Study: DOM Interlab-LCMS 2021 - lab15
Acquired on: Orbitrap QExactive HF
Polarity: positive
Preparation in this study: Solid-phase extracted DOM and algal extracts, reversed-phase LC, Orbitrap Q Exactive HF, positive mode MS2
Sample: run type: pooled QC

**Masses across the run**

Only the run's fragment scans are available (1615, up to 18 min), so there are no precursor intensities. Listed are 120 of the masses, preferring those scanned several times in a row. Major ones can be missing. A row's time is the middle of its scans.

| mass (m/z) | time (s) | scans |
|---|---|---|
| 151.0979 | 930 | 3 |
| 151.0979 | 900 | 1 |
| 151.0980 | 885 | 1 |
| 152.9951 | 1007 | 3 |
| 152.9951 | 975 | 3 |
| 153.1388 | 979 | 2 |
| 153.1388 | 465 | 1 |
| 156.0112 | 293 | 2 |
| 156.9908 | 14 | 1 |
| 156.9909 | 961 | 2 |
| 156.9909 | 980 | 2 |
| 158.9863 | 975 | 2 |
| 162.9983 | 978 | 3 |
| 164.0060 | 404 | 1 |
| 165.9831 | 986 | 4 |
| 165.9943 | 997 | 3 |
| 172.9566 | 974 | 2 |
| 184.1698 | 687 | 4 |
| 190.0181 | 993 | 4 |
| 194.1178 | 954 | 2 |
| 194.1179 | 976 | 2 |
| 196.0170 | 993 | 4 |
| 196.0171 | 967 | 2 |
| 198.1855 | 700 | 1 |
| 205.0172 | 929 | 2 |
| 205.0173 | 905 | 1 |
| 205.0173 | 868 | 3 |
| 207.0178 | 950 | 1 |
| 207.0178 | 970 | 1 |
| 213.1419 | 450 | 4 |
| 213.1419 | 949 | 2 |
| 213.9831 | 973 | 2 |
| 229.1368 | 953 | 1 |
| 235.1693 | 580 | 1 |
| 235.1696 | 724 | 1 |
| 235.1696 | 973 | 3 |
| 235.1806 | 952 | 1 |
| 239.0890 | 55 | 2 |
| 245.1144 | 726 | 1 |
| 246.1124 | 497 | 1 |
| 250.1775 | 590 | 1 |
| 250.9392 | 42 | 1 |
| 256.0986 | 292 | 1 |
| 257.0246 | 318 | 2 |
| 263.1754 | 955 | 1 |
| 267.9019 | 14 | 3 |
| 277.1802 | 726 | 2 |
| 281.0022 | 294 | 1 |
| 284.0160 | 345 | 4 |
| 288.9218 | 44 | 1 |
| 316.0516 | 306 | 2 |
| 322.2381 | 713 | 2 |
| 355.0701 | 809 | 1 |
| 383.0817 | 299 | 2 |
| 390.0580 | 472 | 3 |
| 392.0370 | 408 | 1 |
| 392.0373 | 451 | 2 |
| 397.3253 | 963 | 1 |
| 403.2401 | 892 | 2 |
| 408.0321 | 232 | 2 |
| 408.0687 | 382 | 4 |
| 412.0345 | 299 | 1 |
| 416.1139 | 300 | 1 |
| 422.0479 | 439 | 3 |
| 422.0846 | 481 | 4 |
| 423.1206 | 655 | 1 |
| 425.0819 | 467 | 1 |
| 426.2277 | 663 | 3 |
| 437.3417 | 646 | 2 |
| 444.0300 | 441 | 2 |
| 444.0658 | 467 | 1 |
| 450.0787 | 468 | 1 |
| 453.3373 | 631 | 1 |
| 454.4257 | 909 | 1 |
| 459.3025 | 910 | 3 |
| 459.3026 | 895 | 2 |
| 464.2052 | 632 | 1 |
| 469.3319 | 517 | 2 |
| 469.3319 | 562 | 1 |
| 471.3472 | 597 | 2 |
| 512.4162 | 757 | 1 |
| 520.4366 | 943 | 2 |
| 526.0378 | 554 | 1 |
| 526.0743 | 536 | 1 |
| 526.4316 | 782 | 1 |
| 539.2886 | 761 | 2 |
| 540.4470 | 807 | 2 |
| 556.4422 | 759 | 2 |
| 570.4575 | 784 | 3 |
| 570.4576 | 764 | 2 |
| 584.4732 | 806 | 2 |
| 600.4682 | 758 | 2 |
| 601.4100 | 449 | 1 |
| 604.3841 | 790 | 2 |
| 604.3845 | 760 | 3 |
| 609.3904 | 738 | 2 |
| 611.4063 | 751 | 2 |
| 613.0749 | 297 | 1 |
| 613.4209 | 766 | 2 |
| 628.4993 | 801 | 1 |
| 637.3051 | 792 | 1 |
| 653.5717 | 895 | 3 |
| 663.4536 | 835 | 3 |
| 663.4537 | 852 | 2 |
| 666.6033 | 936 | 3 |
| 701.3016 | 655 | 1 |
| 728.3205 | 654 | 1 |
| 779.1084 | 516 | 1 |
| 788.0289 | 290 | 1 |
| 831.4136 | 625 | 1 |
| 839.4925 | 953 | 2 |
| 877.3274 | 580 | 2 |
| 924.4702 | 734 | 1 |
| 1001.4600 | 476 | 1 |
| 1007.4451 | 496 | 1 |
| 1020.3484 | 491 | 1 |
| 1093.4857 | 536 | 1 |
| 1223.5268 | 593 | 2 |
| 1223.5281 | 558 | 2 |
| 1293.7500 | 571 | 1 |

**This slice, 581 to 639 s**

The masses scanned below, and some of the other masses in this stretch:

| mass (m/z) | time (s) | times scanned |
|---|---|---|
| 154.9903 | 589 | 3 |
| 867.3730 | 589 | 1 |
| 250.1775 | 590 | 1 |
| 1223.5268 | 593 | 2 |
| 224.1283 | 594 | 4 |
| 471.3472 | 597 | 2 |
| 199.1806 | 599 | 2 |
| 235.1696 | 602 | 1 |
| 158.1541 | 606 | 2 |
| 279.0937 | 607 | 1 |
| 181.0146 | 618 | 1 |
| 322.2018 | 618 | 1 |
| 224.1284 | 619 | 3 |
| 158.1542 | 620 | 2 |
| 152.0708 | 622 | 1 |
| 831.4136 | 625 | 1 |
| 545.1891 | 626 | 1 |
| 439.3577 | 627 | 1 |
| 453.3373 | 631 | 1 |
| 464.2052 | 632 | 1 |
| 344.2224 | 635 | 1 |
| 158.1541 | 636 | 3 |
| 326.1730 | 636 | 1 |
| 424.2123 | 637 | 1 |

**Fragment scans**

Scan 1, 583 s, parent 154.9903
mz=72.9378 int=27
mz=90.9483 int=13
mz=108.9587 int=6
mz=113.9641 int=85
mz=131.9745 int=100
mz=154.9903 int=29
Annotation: Reads as inorganic or metal-containing ion.

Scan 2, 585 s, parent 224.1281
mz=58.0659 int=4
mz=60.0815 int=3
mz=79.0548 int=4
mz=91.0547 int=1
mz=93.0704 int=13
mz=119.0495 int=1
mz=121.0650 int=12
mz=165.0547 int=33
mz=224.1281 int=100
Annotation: Ion formula C12H18NO3+; adduct and structure open.
Chance of each structure for C12H18NO3 [M]+:
tyrosine betaine, C[N+](C)(C)C(Cc1ccc(O)cc1)C(=O)O (10%)
C[N+](C)(C)CC(OC(=O)O)c1ccccc1 (in silico) (5%)
not listed (85%)
Peak assignments:
58.0659 = C3H8N+
60.0815 = C3H10N+
79.0548 = C6H7+
93.0704 = C7H9+
119.0495 = C8H7O+
121.0650 = C8H9O+
165.0547 = C9H9O3+ loss of C3H9N
224.1281 = precursor

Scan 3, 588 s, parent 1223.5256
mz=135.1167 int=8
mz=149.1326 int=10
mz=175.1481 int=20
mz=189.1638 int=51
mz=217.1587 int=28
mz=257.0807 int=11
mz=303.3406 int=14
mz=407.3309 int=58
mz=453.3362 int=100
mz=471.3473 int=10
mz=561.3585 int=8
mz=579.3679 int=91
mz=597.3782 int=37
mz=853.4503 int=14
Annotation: By mass alone: 149.1326 C11H17+. No confident formula. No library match.

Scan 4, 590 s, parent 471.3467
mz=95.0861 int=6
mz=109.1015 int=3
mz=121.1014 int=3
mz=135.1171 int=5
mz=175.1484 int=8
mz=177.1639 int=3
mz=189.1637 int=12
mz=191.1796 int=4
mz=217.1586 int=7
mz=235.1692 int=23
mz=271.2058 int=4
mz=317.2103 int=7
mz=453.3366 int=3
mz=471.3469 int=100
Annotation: [M+H]+ of C30H46O4, probably enoxolone, CC1(C(=O)O)CCC2(C)CCC3(C)C(=CC(=O)C4C5(C)CCC(O)C(C)(C)C5CCC43C)C2C1. Class: Prenol lipids.
Chance of each structure for C30H46O4 [M+H]+:
enoxolone, CC1(C(=O)O)CCC2(C)CCC3(C)C(=CC(=O)C4C5(C)CCC(O)C(C)(C)C5CCC43C)C2C1 (84%)
not listed (16%)
Peak assignments:
95.0861 = C7H11+
109.1015 = C8H13+
121.1014 = C9H13+
135.1171 = C10H15+
175.1484 = C13H19+
177.1639 = C13H21+
189.1637 = C14H21+
191.1796 = C14H23+
271.2058 = C19H27O+
453.3366 = C30H45O3+ loss of H2O
471.3469 = precursor

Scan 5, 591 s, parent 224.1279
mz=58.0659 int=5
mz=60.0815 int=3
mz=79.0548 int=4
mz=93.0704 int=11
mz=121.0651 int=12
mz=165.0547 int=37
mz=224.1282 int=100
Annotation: Ion formula C12H18NO3+; adduct and structure open.
Peak assignments:
58.0659 = C3H8N+
60.0815 = C3H10N+
79.0548 = C6H7+
93.0704 = C7H9+
121.0651 = C8H9O+
165.0547 = C9H9O3+ loss of C3H9N
224.1282 = precursor

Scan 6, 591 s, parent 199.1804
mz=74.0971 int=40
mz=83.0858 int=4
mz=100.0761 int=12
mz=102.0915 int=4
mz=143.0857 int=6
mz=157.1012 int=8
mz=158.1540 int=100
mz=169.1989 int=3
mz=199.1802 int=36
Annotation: Ion formula C11H23N2O+; adduct and structure open. Class: Organic carbonic acids and derivatives.
Peak assignments:
74.0971 = C4H12N+
100.0761 = C5H10NO+ loss of C6H13N
158.1540 = C9H20NO+ loss of C2H3N
199.1802 = precursor

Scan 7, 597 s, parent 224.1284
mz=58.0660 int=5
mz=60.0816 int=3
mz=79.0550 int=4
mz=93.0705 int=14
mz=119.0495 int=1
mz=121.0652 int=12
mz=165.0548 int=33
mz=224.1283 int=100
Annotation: Ion formula C12H18NO3+; adduct and structure open.
Peak assignments:
58.0660 = C3H8N+
60.0816 = C3H10N+
79.0550 = C6H7+
93.0705 = C7H9+
121.0652 = C8H9O+
165.0548 = C9H9O3+ loss of C3H9N
224.1283 = precursor

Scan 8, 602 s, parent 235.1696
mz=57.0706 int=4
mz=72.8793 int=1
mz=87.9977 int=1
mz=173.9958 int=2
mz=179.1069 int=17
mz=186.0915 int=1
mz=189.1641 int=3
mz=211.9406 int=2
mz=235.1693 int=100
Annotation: C15H23O2+; most likely C15H22O2 as [M+H]+. No structure assigned.
Chance of each structure for C15H22O2 [M+H]+:
3,5-Ditert-butyl-4-hydroxybenzaldehyde, CC(C)(C)c1cc(C=O)cc(C(C)(C)C)c1O (47%)
butyl 4-tert-butylbenzoate, CCCCOC(=O)c1ccc(C(C)(C)C)cc1 (4%)
not listed (49%)
Peak assignments:
57.0706 = C4H9+
179.1069 = C11H15O2+ loss of C4H8
189.1641 = C14H21+ loss of CH2O2
235.1693 = precursor

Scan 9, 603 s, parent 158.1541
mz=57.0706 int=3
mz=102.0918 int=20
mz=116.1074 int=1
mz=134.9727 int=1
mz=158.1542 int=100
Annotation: C9H20NO+; most likely C9H19NO as [M+H]+. No structure assigned.
Peak assignments:
57.0706 = C4H9+
102.0918 = C5H12NO+ loss of C4H8
158.1542 = precursor

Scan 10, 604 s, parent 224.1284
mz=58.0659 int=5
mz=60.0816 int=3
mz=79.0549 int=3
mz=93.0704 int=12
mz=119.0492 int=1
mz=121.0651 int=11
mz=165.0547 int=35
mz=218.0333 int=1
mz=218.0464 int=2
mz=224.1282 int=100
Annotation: Ion formula C12H18NO3+; adduct and structure open.
Chance of each structure for C12H18NO3 [M]+:
tyrosine betaine, C[N+](C)(C)C(Cc1ccc(O)cc1)C(=O)O (10%)
C[N+](C)(C)CC(OC(=O)O)c1ccccc1 (in silico) (5%)
not listed (85%)
Peak assignments:
58.0659 = C3H8N+
60.0816 = C3H10N+
79.0549 = C6H7+
93.0704 = C7H9+
121.0651 = C8H9O+
165.0547 = C9H9O3+ loss of C3H9N
224.1282 = precursor

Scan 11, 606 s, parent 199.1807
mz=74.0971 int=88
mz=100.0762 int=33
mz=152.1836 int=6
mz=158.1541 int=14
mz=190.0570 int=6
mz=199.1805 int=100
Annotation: C11H23N2O+; most likely C11H22N2O as [M+H]+. No structure assigned.
Chance of each structure for C11H22N2O [M+H]+:
3-cyclohexyl-1,1-diethylurea, CCN(CC)C(=O)NC1CCCCC1 (26%)
not listed (74%)
Peak assignments:
74.0971 = C4H12N+
100.0762 = C5H10NO+ loss of C6H13N
158.1541 = C9H20NO+ loss of C2H3N
199.1805 = precursor

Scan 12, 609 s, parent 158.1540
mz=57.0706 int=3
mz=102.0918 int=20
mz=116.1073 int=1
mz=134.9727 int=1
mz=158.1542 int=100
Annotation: C9H20NO+; most likely C9H19NO as [M+H]+. No structure assigned.
Peak assignments:
57.0706 = C4H9+
102.0918 = C5H12NO+ loss of C4H8
116.1073 = C6H14NO+ loss of C3H6
158.1542 = precursor

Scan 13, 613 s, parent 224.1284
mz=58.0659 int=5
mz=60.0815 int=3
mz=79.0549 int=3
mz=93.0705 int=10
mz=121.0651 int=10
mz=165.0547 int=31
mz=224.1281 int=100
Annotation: Ion formula C12H18NO3+; adduct and structure open.
Chance of each structure for C12H18NO3 [M]+:
tyrosine betaine, C[N+](C)(C)C(Cc1ccc(O)cc1)C(=O)O (10%)
C[N+](C)(C)CC(OC(=O)O)c1ccccc1 (in silico) (5%)
not listed (85%)
Peak assignments:
58.0659 = C3H8N+
60.0815 = C3H10N+
79.0549 = C6H7+
93.0705 = C7H9+
121.0651 = C8H9O+
165.0547 = C9H9O3+ loss of C3H9N
224.1281 = precursor

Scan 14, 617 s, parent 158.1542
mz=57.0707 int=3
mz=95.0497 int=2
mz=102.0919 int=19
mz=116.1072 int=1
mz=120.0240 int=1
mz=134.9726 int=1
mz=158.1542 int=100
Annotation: C9H20NO+; most likely C9H19NO as [M+H]+. No structure assigned.
Peak assignments:
57.0707 = C4H9+
102.0919 = C5H12NO+ loss of C4H8
158.1542 = precursor

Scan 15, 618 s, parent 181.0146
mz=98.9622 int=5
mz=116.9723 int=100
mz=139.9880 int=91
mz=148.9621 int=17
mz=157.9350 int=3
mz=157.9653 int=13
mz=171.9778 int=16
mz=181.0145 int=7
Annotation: Reads as inorganic or metal-containing ion.

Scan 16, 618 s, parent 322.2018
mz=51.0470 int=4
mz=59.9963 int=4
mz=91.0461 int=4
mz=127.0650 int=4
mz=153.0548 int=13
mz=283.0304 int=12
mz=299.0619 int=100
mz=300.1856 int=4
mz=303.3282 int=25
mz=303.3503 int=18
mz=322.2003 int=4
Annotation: Reads as siloxane background ion.

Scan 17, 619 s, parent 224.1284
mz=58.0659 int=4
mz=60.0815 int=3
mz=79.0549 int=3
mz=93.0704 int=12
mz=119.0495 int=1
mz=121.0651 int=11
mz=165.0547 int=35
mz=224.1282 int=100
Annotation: Ion formula C12H18NO3+; adduct and structure open.
Peak assignments:
58.0659 = C3H8N+
60.0815 = C3H10N+
79.0549 = C6H7+
93.0704 = C7H9+
119.0495 = C8H7O+
121.0651 = C8H9O+
165.0547 = C9H9O3+ loss of C3H9N
224.1282 = precursor

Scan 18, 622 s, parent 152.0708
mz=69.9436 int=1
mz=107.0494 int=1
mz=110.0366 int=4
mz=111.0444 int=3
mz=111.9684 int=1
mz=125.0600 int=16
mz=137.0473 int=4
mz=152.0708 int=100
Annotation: Ion formula C8H10NO2+; adduct and structure open.
Peak assignments:
107.0494 = C7H7O+ loss of CH3NO
110.0366 = C6H6O2+•
111.0444 = C6H7O2+ loss of C2H3N
125.0600 = C7H9O2+ loss of HCN
137.0473 = C7H7NO2+•
152.0708 = precursor

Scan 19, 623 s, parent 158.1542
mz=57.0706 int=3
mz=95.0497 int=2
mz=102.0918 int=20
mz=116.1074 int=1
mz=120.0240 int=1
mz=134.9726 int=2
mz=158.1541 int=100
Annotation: C9H20NO+; most likely C9H19NO as [M+H]+. No structure assigned.
Peak assignments:
57.0706 = C4H9+
102.0918 = C5H12NO+ loss of C4H8
116.1074 = C6H14NO+ loss of C3H6
158.1541 = precursor

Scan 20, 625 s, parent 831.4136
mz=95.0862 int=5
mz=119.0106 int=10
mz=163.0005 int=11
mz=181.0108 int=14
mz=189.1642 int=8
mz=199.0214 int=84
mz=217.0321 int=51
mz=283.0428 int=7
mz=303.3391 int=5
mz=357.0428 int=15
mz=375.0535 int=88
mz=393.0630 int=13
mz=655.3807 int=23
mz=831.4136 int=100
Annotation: C42H64NaO15+; most likely C42H64O15 as [M+Na]+. No structure assigned.
Chance of each structure for C42H64O15 [M+Na]+:
Oleanane -2H, +1O, 1COOH, O-HexA-HexA, CC1(C(=O)O)CCC2(C)CCC3(C)C(=CCC4C5(C)CCC(OC6OC(C(=O)O)C(O)C(O)C6OC6OC(C(=O)O)C(O)C(O)C6O)C(C)(C)C5CCC43C)C2C1 (10%)
not listed (90%)
Peak assignments:
95.0862 = C7H11+
119.0106 = C5H4NaO2+
163.0005 = C6H4NaO4+
181.0108 = C6H6NaO5+
189.1642 = C14H21+
199.0214 = C6H8NaO6+
217.0321 = C6H10NaO7+
283.0428 = C10H12NaO8+
393.0630 = C21H13O8+
831.4136 = precursor

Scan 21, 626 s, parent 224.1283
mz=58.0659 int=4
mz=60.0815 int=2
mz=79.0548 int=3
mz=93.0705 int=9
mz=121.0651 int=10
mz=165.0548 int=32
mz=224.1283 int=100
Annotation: Ion formula C12H18NO3+; adduct and structure open.
Peak assignments:
58.0659 = C3H8N+
60.0815 = C3H10N+
79.0548 = C6H7+
93.0705 = C7H9+
121.0651 = C8H9O+
165.0548 = C9H9O3+ loss of C3H9N
224.1283 = precursor

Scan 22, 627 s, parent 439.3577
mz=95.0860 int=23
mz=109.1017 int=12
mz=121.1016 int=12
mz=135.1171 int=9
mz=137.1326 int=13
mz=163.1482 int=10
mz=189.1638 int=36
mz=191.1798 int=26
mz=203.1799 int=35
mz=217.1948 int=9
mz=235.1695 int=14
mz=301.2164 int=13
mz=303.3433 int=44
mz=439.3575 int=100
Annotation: Ion formula C30H47O2+; adduct and structure open. Class: Prenol lipids.
Peak assignments:
95.0860 = C7H11+
109.1017 = C8H13+
121.1016 = C9H13+
135.1171 = C10H15+
137.1326 = C10H17+
163.1482 = C12H19+
189.1638 = C14H21+
191.1798 = C14H23+
203.1799 = C15H23+
235.1695 = C15H23O2+
301.2164 = C20H29O2+
439.3575 = precursor

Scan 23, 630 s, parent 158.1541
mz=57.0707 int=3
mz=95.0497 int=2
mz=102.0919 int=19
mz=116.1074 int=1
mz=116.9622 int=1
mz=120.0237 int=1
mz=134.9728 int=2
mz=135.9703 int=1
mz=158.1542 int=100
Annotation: C9H20NO+; most likely C9H19NO as [M+H]+. No structure assigned.
Chance of each structure for C9H19NO [M+H]+:
N,N-dibutylformamide, CCCCN(C=O)CCCC (10%)
N-(2-methylpropyl)pentanamide, CCCCC(=O)NCC(C)C (5%)
not listed (85%)
Peak assignments:
57.0707 = C4H9+
102.0919 = C5H12NO+ loss of C4H8
158.1542 = precursor

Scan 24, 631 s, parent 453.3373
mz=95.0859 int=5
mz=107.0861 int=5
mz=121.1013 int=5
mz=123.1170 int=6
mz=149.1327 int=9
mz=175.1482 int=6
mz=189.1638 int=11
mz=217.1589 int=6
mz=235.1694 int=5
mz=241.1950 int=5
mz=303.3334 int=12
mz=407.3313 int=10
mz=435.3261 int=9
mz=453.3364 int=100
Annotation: Ion formula C30H45O3+; adduct and structure open. Class: Prenol lipids.
Chance of each structure:
enoxolone, CC1(C(=O)O)CCC2(C)CCC3(C)C(=CC(=O)C4C5(C)CCC(O)C(C)(C)C5CCC43C)C2C1 as [M+H-H2O]+ (15%)
CC1(C)CCC2(C(=O)O)CCC3(C)C(C(=O)C=C4C5(C)CC=CC(C)(C)C5CCC43C)C2C1 as [M+H]+ (7%)
C=C(C)C1CCC2(C(=O)O)CCC3(C)C(CCC4C5(C)CCC(=O)C(C)(C)C5C(O)CC43C)C12 as [M+H-H2O]+ (6%)
CC1(C(=O)O)CCC2(C)CCC3(C)C(=C2C1)CC(=O)C1C2(C)CC=CC(C)(C)C2CCC13C as [M+H]+ (in silico) (4%)
not listed (68%)
Peak assignments:
95.0859 = C7H11+
107.0861 = C8H11+
121.1013 = C9H13+
123.1170 = C9H15+
149.1327 = C11H17+
175.1482 = C13H19+
189.1638 = C14H21+
217.1589 = C15H21O+
235.1694 = C15H23O2+
407.3313 = C29H43O+ loss of CH2O2
435.3261 = C30H43O2+ loss of H2O
453.3364 = precursor

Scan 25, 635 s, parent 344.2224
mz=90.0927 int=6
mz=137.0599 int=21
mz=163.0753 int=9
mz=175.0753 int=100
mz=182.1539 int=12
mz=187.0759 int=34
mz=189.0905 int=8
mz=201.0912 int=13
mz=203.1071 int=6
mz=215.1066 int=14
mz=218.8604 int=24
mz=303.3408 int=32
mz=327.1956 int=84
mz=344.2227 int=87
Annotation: Ion formula C21H30NO3+; adduct and structure open.
Peak assignments:
90.0927 = C4H12NO+
137.0599 = C8H9O2+
163.0753 = C10H11O2+
175.0753 = C11H11O2+
182.1539 = C11H20NO+
187.0759 = C12H11O2+
201.0912 = C13H13O2+
203.1071 = C13H15O2+
327.1956 = C21H27O3+ loss of NH3
344.2227 = precursor

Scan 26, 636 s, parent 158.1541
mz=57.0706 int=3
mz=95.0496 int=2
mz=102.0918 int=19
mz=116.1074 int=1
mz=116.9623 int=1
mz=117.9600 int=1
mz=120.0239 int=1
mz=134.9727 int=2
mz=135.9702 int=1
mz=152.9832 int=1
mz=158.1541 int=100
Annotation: C9H20NO+; most likely C9H19NO as [M+H]+. No structure assigned.
Chance of each structure for C9H19NO [M+H]+:
N,N-dibutylformamide, CCCCN(C=O)CCCC (10%)
N-(2-methylpropyl)pentanamide, CCCCC(=O)NCC(C)C (5%)
not listed (85%)
Peak assignments:
57.0706 = C4H9+
102.0918 = C5H12NO+ loss of C4H8
158.1541 = precursor

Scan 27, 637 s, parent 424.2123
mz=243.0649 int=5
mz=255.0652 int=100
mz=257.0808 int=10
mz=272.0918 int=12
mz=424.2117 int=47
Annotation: Ion formula probably C25H30NO5+.

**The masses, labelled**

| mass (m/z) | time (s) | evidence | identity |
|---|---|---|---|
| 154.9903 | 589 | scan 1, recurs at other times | probably an inorganic or metal-containing ion (perhaps background, or a peak's tail) |
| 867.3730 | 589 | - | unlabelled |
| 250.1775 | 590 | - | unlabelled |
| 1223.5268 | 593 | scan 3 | unlabelled |
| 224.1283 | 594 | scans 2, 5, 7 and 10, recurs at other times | C12H18NO3+ (perhaps background, or a peak's tail) |
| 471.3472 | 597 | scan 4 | likely enoxolone, C30H46O4 [M+H]+ |
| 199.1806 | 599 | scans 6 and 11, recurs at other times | probably C11H22N2O [M+H]+ (perhaps background, or a peak's tail) |
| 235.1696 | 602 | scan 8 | probably C15H22O2 [M+H]+ |
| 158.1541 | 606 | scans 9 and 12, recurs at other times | probably C9H19NO [M+H]+ (perhaps background, or a peak's tail) |
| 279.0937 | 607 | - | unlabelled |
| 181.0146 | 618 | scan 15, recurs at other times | probably an inorganic or metal-containing ion (perhaps background, or a peak's tail) |
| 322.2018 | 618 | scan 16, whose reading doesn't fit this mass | unlabelled |
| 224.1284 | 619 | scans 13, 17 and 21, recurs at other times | C12H18NO3+ (perhaps background, or a peak's tail) |
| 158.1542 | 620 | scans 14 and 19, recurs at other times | probably C9H19NO [M+H]+ (perhaps background, or a peak's tail) |
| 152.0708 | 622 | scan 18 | C8H10NO2+ |
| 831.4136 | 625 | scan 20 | probably C42H64O15 [M+Na]+ |
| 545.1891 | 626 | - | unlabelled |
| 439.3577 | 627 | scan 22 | C30H47O2+ |
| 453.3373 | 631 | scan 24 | C30H45O3+ |
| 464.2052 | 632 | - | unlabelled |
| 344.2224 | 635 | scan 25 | C21H30NO3+ |
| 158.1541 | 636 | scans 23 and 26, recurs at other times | probably C9H19NO [M+H]+ (perhaps background, or a peak's tail) |
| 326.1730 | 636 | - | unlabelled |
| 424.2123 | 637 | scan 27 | tentatively C25H30NO5+ |